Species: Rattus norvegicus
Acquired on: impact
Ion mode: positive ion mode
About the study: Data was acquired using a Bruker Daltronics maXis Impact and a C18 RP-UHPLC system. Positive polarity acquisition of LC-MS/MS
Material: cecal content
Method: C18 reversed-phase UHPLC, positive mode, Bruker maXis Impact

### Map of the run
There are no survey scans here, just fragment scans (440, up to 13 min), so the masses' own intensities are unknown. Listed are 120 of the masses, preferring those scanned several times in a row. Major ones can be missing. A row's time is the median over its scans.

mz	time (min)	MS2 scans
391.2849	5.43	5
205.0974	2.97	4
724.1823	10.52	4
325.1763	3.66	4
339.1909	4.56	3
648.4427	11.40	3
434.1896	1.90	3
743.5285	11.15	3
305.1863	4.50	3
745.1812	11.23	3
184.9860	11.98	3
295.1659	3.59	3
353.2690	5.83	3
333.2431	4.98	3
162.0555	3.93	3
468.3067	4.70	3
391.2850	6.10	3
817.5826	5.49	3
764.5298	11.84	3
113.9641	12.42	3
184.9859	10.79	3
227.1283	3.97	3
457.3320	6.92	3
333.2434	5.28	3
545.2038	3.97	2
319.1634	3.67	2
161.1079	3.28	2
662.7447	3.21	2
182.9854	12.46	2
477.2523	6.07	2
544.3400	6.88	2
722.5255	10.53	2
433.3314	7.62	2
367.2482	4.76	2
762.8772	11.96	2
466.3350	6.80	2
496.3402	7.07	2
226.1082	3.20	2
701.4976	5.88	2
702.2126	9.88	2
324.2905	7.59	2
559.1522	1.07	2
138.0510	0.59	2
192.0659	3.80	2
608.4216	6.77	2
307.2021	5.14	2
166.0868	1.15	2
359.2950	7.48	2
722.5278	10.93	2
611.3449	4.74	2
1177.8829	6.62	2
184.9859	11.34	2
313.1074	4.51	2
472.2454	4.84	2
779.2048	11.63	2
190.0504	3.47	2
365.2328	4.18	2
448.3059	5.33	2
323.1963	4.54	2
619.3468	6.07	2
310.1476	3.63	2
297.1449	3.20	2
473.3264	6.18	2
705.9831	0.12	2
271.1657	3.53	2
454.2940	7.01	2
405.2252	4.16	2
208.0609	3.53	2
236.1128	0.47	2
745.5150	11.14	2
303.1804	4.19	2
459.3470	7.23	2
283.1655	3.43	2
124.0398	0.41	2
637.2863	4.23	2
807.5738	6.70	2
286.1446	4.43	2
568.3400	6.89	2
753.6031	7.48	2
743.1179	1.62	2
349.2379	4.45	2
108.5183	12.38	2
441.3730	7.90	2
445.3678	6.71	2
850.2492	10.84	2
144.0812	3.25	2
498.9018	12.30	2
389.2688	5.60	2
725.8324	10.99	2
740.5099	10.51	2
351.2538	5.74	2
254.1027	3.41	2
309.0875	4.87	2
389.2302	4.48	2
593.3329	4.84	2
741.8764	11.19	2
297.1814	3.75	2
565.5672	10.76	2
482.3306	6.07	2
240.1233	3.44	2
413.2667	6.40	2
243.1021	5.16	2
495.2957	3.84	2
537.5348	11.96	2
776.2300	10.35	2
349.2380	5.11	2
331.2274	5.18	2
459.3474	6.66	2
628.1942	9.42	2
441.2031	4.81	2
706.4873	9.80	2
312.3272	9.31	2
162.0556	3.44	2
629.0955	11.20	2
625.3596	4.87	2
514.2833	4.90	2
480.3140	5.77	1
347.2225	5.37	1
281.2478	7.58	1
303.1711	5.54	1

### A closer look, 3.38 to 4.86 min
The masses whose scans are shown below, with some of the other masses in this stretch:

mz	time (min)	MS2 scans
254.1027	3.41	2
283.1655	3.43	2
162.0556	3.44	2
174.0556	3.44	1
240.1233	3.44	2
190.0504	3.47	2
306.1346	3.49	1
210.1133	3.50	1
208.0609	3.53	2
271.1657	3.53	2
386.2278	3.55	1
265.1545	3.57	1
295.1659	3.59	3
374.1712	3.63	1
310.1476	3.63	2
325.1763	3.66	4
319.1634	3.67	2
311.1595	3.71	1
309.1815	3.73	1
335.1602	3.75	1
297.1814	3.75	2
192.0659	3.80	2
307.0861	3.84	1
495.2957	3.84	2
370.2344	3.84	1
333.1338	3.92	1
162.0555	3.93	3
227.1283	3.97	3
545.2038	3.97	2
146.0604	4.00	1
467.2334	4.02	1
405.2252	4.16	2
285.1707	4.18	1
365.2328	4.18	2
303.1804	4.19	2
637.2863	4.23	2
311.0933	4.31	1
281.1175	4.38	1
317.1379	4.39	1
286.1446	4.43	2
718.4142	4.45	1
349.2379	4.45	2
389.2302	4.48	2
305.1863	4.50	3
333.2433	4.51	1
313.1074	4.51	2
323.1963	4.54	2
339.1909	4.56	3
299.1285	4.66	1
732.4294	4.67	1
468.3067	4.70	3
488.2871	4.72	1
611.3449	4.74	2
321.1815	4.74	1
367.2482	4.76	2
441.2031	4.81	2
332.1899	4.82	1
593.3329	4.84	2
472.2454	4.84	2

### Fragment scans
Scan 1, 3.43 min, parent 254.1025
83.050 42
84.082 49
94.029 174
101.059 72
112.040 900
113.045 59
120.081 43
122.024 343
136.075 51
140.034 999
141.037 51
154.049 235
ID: Ion C12H16NO5+, likely [M+H]+ of C12H15NO5; structure open.
Fragment ions: m/z 140.034 C6H6NO3+ | m/z 122.024 C6H4NO2+ | m/z 120.081 C8H10N+ | m/z 112.040 C5H6NO2+ | m/z 101.059 C5H9O2+ | m/z 94.029 C5H4NO+ | m/z 84.082 C5H10N+ | m/z 83.050 C5H7O+

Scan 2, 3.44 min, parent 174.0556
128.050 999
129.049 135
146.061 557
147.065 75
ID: Tentatively 2-quinolinecarboxylic acid, O=C(O)c1ccc2ccccc2n1 (C10H7NO2, [M+H]+).
Possible structures for C10H7NO2 [M+H]+ (probability): 2-quinolinecarboxylic acid, O=C(O)c1ccc2ccccc2n1, p=0.64 | none of these, p=0.36
Fragment ions: m/z 146.061 C9H8NO+ | m/z 128.050 C9H6N+

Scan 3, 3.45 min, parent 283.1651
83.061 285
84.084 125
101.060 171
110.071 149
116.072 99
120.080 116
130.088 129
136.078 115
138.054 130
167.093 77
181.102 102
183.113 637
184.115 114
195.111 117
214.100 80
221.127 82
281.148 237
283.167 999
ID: Low-mass fragments fit 116.072 C5H10NO2+, 83.061 C4H7N2+.

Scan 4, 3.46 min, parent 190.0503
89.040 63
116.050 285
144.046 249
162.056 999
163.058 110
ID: Tentatively Kynurenic acid, O=C(O)c1cc(=O)c2ccccc2[nH]1 (C10H7NO3, [M+H]+).
Possible structures for C10H7NO3 [M+H]+ (probability): Kynurenic acid, O=C(O)c1cc(=O)c2ccccc2[nH]1, p=0.65 | 8-hydroxy-2-quinolinecarboxylic acid, O=C(O)c1ccc2cccc(O)c2n1, p=0.05 | none of these, p=0.30
Fragment ions: m/z 162.056 C9H8NO2+ | m/z 144.046 C9H6NO+ | m/z 116.050 C8H6N+ | m/z 89.040 C7H5+

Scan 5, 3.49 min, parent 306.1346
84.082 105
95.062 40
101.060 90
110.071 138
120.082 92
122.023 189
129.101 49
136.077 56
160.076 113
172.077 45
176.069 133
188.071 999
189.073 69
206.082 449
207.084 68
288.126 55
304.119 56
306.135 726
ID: Ion formula probably C16H20NO5+.
Fragment ions: m/z 306.135 precursor | m/z 288.126 C16H18NO4+ | m/z 206.082 C11H12NO3+ | m/z 188.071 C11H10NO2+ | m/z 172.077 C11H10NO+ | m/z 160.076 C10H10NO+ | m/z 122.023 C6H4NO2+ | m/z 120.082 C8H10N+ | m/z 101.060 C5H9O2+ | m/z 84.082 C5H10N+

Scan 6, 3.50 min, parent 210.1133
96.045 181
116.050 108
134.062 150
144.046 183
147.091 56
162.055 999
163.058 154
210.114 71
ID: Composition C11H16NO3+; not identified further.
Fragment ions: m/z 210.114 precursor | m/z 162.055 C9H8NO2+ | m/z 144.046 C9H6NO+ | m/z 116.050 C8H6N+ | m/z 96.045 C5H6NO+

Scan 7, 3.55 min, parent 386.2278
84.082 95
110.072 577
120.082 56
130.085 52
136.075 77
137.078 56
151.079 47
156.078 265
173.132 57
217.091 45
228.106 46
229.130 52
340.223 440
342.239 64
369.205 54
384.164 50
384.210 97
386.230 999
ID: Losses from the precursor: CO2 to 342.239, CH2O2 to 340.223. Low-mass fragments fit 120.082 C8H10N+, 84.082 C5H10N+. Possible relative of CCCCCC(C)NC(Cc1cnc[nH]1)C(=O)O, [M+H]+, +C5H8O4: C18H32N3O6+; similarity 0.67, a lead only.

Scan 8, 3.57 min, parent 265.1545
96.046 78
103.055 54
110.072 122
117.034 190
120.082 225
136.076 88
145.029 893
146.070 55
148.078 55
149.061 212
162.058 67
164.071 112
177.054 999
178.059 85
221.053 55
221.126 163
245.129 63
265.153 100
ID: C14H20N2O3, seen as [M+H]+; assigned to Feruloylputrescine, COc1cc(C=CC(=O)NCCCCN)ccc1O.
Possible structures for C14H20N2O3 [M+H]+ (probability): Feruloylputrescine, COc1cc(C=CC(=O)NCCCCN)ccc1O, p=0.94 | none of these, p=0.06
Fragment ions: m/z 265.153 precursor | m/z 177.054 C10H9O3+ feruloyl acylium | m/z 164.071 C9H10NO2+ | m/z 149.061 C9H9O2+ | m/z 145.029 C9H5O2+ | m/z 136.076 C8H10NO+ | m/z 120.082 C8H10N+ | m/z 117.034 C8H5O+ | m/z 103.055 C8H7+

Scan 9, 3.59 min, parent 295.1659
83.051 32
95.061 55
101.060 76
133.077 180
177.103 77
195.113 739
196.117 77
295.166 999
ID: Ion formula probably C15H23N2O4+.
Fragment ions: m/z 295.166 precursor | m/z 195.113 C10H15N2O2+ | m/z 177.103 C10H13N2O+ | m/z 133.077 C8H9N2+ | m/z 101.060 C5H9O2+ | m/z 95.061 C5H7N2+

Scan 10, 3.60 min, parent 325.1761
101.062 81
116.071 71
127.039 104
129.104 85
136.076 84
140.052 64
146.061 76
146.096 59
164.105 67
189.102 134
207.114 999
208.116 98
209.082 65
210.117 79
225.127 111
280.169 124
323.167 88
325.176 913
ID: Ion C16H25N2O5+, likely [M+H]+ of C16H24N2O5; structure open. A better scan would help confirm this.
Fragment ions: m/z 325.176 precursor | m/z 209.082 C11H13O4+ | m/z 207.114 C11H15N2O2+ | m/z 189.102 C11H13N2O+ | m/z 146.061 C9H8NO+ | m/z 136.076 C8H10NO+ | m/z 127.039 C6H7O3+ | m/z 116.071 C5H10NO2+

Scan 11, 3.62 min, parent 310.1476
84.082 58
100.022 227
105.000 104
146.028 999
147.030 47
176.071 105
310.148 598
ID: Ion C16H24NO3S+, likely [M+H]+ of C16H23NO3S; structure open. A better scan would help confirm this.
Possible structures for C16H23NO3S [M+H]+ (probability): CCC(C)(C)c1ccc(OCC2NC(C(=O)O)CS2)cc1, p=0.21 | Cc1ccc(C(C)(C)C)c(OCC2NC(C(=O)O)CS2)c1, p=0.04 | none of these, p=0.75
Fragment ions: m/z 310.148 precursor | m/z 176.071 C10H10NO2+ | m/z 146.028 C5H8NO2S+ | m/z 105.000 C3H5O2S+ | m/z 100.022 C4H6NS+ | m/z 84.082 C5H10N+

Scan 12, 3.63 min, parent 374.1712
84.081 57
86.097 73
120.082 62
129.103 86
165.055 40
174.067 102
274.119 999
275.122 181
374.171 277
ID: Low-mass fragments fit 120.082 C8H10N+, 86.097 C5H12N+, 84.081 C5H10N+.

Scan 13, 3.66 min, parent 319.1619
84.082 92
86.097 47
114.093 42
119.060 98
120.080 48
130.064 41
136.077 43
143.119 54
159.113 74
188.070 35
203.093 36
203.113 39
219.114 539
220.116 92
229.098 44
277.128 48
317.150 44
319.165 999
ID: Low-mass fragments fit 143.119 C7H15N2O+, 136.077 C8H10NO+, 86.097 C5H12N+, 84.082 C5H10N+.

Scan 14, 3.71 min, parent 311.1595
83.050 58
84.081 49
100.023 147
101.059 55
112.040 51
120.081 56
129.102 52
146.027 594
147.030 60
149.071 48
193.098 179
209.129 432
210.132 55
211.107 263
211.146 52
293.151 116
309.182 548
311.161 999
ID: Losses from the precursor: H2O to 293.151. Low-mass fragments fit 120.081 C8H10N+, 112.040 C5H6NO2+, 84.081 C5H10N+.

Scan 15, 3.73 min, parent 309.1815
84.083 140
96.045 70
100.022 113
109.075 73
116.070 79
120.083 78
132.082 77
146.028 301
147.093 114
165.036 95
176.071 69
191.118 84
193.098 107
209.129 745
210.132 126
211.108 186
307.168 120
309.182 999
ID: Ion formula probably C16H25N2O4+. This spectrum alone may not be enough to confirm it.
Possible structures for C16H24N2O4 [M+H]+ (probability): CC(=O)NC(C(=O)NC(CO)Cc1ccc(O)cc1)C(C)C (in silico), p=0.10 | none of these, p=0.90
Fragment ions: m/z 309.182 precursor | m/z 211.108 C10H15N2O3+ | m/z 209.129 C11H17N2O2+ | m/z 193.098 C10H13N2O2+ | m/z 191.118 C11H15N2O+ | m/z 176.071 C10H10NO2+ | m/z 132.082 C9H10N+ | m/z 116.070 C5H10NO2+ | m/z 109.075 C6H9N2+ | m/z 96.045 C5H6NO+

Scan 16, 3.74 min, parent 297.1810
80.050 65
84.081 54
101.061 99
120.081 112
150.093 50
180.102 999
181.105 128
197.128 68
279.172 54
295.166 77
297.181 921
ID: Ion C15H25N2O4+, likely [M+H]+ of C15H24N2O4; structure open. A better scan would help confirm this.
Fragment ions: m/z 297.181 precursor | m/z 279.172 C15H23N2O3+ | m/z 180.102 C10H14NO2+ | m/z 120.081 C8H10N+ | m/z 84.081 C5H10N+ | m/z 80.050 C5H6N+

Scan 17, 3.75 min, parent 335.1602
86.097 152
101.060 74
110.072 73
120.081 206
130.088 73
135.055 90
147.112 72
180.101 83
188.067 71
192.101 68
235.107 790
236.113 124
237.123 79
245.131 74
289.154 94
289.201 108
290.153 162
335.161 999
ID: Ion formula probably C17H23N2O5+.

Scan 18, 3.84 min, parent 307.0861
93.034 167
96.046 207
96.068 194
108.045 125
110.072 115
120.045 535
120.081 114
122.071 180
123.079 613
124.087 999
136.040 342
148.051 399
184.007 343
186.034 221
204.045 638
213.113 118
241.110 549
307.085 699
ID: [M+H]+ of C13H14N4O3S, probably Cc1cc(C)nc(NS(=O)(=O)c2ccc(NC=O)cc2)n1.
Possible structures for C13H14N4O3S [M+H]+ (probability): Cc1cc(C)nc(NS(=O)(=O)c2ccc(NC=O)cc2)n1, p=0.71 | none of these, p=0.29
Fragment ions: m/z 307.085 precursor | m/z 241.110 C13H13N4O+ | m/z 204.045 C6H10N3O3S+ | m/z 186.034 C6H8N3O2S+ | m/z 184.007 C7H6NO3S+ | m/z 148.051 C7H6N3O+ | m/z 136.040 C7H6NO2+ | m/z 124.087 C6H10N3+ | m/z 123.079 C6H9N3+• | m/z 122.071 C6H8N3+ | m/z 120.081 C8H10N+ | m/z 120.045 C7H6NO+ | m/z 110.072 C5H8N3+ | m/z 108.045 C6H6NO+ | m/z 93.034 C6H5O+

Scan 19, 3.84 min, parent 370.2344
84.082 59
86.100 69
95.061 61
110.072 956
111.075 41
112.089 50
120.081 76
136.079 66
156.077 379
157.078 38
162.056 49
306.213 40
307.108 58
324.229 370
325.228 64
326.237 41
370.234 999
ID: Ion formula probably C18H32N3O5+.
Fragment ions: m/z 370.234 precursor | m/z 324.229 C17H30N3O3+ | m/z 162.056 C9H8NO2+ | m/z 156.077 C6H10N3O2+ | m/z 120.081 C8H10N+ | m/z 110.072 C5H8N3+ | m/z 95.061 C5H7N2+ | m/z 84.082 C5H10N+

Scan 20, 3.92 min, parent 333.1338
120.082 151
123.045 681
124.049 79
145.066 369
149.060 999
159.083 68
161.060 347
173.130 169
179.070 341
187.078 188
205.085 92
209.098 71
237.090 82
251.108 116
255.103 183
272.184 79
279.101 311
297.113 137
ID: Losses from the precursor: 2 H2O to 297.113, C6H10O4 to 187.078. Low-mass fragments fit 123.045 C7H7O2+, 120.082 C8H10N+.

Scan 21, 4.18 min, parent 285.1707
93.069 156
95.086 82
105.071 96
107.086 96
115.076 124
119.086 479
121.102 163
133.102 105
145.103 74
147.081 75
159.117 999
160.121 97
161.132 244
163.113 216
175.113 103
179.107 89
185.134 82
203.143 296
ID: Composition C15H25O5+; not identified further.
Fragment ions: m/z 203.143 C14H19O+ | m/z 185.134 C14H17+ | m/z 179.107 C11H15O2+ | m/z 175.113 C12H15O+ | m/z 163.113 C11H15O+ | m/z 159.117 C12H15+ | m/z 147.081 C10H11O+ | m/z 133.102 C10H13+ | m/z 121.102 C9H13+ | m/z 119.086 C9H11+ | m/z 115.076 C6H11O2+ | m/z 107.086 C8H11+ | m/z 105.071 C8H9+ | m/z 95.086 C7H11+ | m/z 93.069 C7H9+

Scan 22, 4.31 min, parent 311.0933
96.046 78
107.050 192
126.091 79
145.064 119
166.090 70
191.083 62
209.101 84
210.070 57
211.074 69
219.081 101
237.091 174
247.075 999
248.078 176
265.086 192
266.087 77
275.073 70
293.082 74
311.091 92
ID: Ion C18H15O5+, likely [M+H]+ of C18H14O5; structure open.
Fragment ions: m/z 311.091 precursor | m/z 293.082 C18H13O4+ | m/z 275.073 C18H11O3+ | m/z 265.086 C17H13O3+ | m/z 247.075 C17H11O2+ | m/z 237.091 C16H13O2+ | m/z 219.081 C16H11O+ | m/z 145.064 C10H9O+ | m/z 107.050 C7H7O+

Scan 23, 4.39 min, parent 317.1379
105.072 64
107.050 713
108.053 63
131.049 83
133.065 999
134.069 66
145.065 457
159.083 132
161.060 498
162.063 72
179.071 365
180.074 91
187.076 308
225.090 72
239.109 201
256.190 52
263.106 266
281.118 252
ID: Ion C18H21O5+, likely [M+H]+ of C18H20O5; structure open.
Fragment ions: m/z 281.118 C18H17O3+ | m/z 263.106 C18H15O2+ | m/z 239.109 C16H15O2+ | m/z 225.090 C15H13O2+ | m/z 187.076 C12H11O2+ | m/z 179.071 C10H11O3+ | m/z 161.060 C10H9O2+ | m/z 145.065 C10H9O+ | m/z 133.065 C9H9O+ | m/z 131.049 C9H7O+ | m/z 107.050 C7H7O+

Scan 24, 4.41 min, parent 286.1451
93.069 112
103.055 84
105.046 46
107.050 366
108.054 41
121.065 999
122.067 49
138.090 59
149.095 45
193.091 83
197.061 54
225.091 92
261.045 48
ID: Composition C17H20NO3+; not identified further.
Fragment ions: m/z 225.091 C15H13O2+ | m/z 197.061 C13H9O2+ | m/z 121.065 C8H9O+ | m/z 107.050 C7H7O+ | m/z 103.055 C8H7+ | m/z 93.069 C7H9+

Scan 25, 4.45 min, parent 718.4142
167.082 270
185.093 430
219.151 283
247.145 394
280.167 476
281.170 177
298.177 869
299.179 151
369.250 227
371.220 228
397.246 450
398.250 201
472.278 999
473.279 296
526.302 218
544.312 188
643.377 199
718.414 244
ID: Ion C35H56N7O9+, likely [M+H]+ of C35H55N7O9; structure open. Likely class: Polypeptides.
Possible structures for C35H55N7O9 [M+H]+ (probability): CC(C)CC(NC(=O)C(CO)NC(=O)C1CCCN1C(=O)C(Cc1ccccc1)NC(=O)C(N)C(C)C)C(=O)NC(C(=O)NCC(=O)O)C(C)C (in silico), p=0.14 | none of these, p=0.86
Fragment ions: m/z 718.414 precursor | m/z 643.377 C34H51N4O8+ | m/z 472.278 C21H38N5O7+ | m/z 280.167 C14H22N3O3+ | m/z 247.145 C14H19N2O2+ | m/z 219.151 C13H19N2O+ | m/z 185.093 C8H13N2O3+ | m/z 167.082 C8H11N2O2+

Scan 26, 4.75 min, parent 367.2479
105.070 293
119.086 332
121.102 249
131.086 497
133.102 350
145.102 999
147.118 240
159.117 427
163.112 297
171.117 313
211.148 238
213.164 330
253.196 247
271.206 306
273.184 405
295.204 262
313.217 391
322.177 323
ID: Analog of Alfaxalone (CC(=O)C1CCC2C3CCC4CC(O)CCC4(C)C3C(=O)CC12C); mass difference +34.0055, +H2O2. That gives C21H34O5 ([M+H]+). The link is tentative.
Fragment ions: m/z 273.184 C18H25O2+ | m/z 271.206 C19H27O+ | m/z 253.196 C19H25+ | m/z 171.117 C13H15+ | m/z 163.112 C11H15O+ | m/z 159.117 C12H15+ | m/z 147.118 C11H15+ | m/z 145.102 C11H13+ | m/z 133.102 C10H13+ | m/z 131.086 C10H11+ | m/z 121.102 C9H13+ | m/z 119.086 C9H11+ | m/z 105.070 C8H9+

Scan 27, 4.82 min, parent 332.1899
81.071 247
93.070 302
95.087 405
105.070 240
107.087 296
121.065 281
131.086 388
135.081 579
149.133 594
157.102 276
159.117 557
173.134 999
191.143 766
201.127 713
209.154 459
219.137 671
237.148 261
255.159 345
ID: Composition C16H30NO4S+; not identified further.
Fragment ions: m/z 255.159 C14H23O4+ | m/z 237.148 C14H21O3+ | m/z 209.154 C13H21O2+ | m/z 201.127 C14H17O+ | m/z 191.143 C13H19O+ | m/z 173.134 C13H17+ | m/z 159.117 C12H15+ | m/z 157.102 C12H13+ | m/z 149.133 C11H17+ | m/z 135.081 C9H11O+ | m/z 131.086 C10H11+ | m/z 121.065 C8H9O+ | m/z 107.087 C8H11+ | m/z 105.070 C8H9+ | m/z 95.087 C7H11+ | m/z 93.070 C7H9+ | m/z 81.071 C6H9+

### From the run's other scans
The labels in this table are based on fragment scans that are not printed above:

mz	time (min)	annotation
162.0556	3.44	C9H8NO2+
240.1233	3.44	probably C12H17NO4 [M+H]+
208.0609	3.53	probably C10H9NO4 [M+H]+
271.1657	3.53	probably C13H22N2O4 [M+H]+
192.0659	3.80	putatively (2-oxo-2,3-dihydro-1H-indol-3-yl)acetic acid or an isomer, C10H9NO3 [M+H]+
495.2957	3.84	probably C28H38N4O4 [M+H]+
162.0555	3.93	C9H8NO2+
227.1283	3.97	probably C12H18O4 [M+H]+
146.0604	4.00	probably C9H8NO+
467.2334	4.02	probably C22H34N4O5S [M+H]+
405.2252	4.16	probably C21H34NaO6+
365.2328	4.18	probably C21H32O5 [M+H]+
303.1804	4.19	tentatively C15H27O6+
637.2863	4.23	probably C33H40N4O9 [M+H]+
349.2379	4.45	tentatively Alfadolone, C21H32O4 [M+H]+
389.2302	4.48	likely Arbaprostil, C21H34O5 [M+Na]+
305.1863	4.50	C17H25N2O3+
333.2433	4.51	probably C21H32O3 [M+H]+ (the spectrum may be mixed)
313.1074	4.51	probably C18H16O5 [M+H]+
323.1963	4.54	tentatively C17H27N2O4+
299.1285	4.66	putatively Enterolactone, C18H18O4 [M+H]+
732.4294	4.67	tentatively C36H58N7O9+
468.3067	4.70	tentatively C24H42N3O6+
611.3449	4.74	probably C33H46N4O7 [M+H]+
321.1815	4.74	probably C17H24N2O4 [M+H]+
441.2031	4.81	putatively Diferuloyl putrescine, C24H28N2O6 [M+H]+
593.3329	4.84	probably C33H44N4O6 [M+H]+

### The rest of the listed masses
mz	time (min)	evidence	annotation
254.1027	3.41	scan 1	probably C12H15NO5 [M+H]+
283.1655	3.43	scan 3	unassigned
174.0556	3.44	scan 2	tentatively 2-quinolinecarboxylic acid, C10H7NO2 [M+H]+
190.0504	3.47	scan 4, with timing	tentatively Kynurenic acid, C10H7NO3 [M+H]+, though it may just be [M+H-H2O]+ of the molecule that gives 208.0609 (C10H9NO4)
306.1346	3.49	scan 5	tentatively C16H20NO5+
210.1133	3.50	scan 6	C11H16NO3+
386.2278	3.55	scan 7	unassigned
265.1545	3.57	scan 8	Feruloylputrescine, C14H20N2O3 [M+H]+
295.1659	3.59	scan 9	tentatively C15H23N2O4+
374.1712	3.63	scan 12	unassigned
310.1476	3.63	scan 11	probably C16H23NO3S [M+H]+
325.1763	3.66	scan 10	probably C16H24N2O5 [M+H]+
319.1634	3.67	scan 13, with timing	probably [M+Na]+ of the molecule that gives 297.1814 (C15H24N2O4)
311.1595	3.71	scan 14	unassigned
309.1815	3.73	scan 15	tentatively C16H25N2O4+
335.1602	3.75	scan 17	tentatively C17H23N2O5+
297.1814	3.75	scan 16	probably C15H24N2O4 [M+H]+
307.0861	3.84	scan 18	likely Cc1cc(C)nc(NS(=O)(=O)c2ccc(NC=O)cc2)n1, C13H14N4O3S [M+H]+
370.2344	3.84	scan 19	tentatively C18H32N3O5+
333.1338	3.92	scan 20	unassigned
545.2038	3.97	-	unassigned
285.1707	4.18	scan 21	C15H25O5+
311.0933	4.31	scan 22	probably C18H14O5 [M+H]+
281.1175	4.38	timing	probably [M+H-2H2O]+ of the molecule that gives 317.1379 (C18H20O5)
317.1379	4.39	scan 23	probably C18H20O5 [M+H]+
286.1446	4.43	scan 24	C17H20NO3+
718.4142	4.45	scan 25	probably C35H55N7O9 [M+H]+
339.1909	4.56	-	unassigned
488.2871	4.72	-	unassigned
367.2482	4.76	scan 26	probably C21H34O5 [M+H]+
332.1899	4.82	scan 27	C16H30NO4S+
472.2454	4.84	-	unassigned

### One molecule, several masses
- At 3.75 min, 2 masses probably come from one molecule, C15H24N2O4: 297.1814 [M+H]+ and 319.1634 [M+Na]+.
- At 4.39 min, 2 masses probably come from one molecule, C18H20O5: 317.1379 [M+H]+ and 281.1175 [M+H-2H2O]+.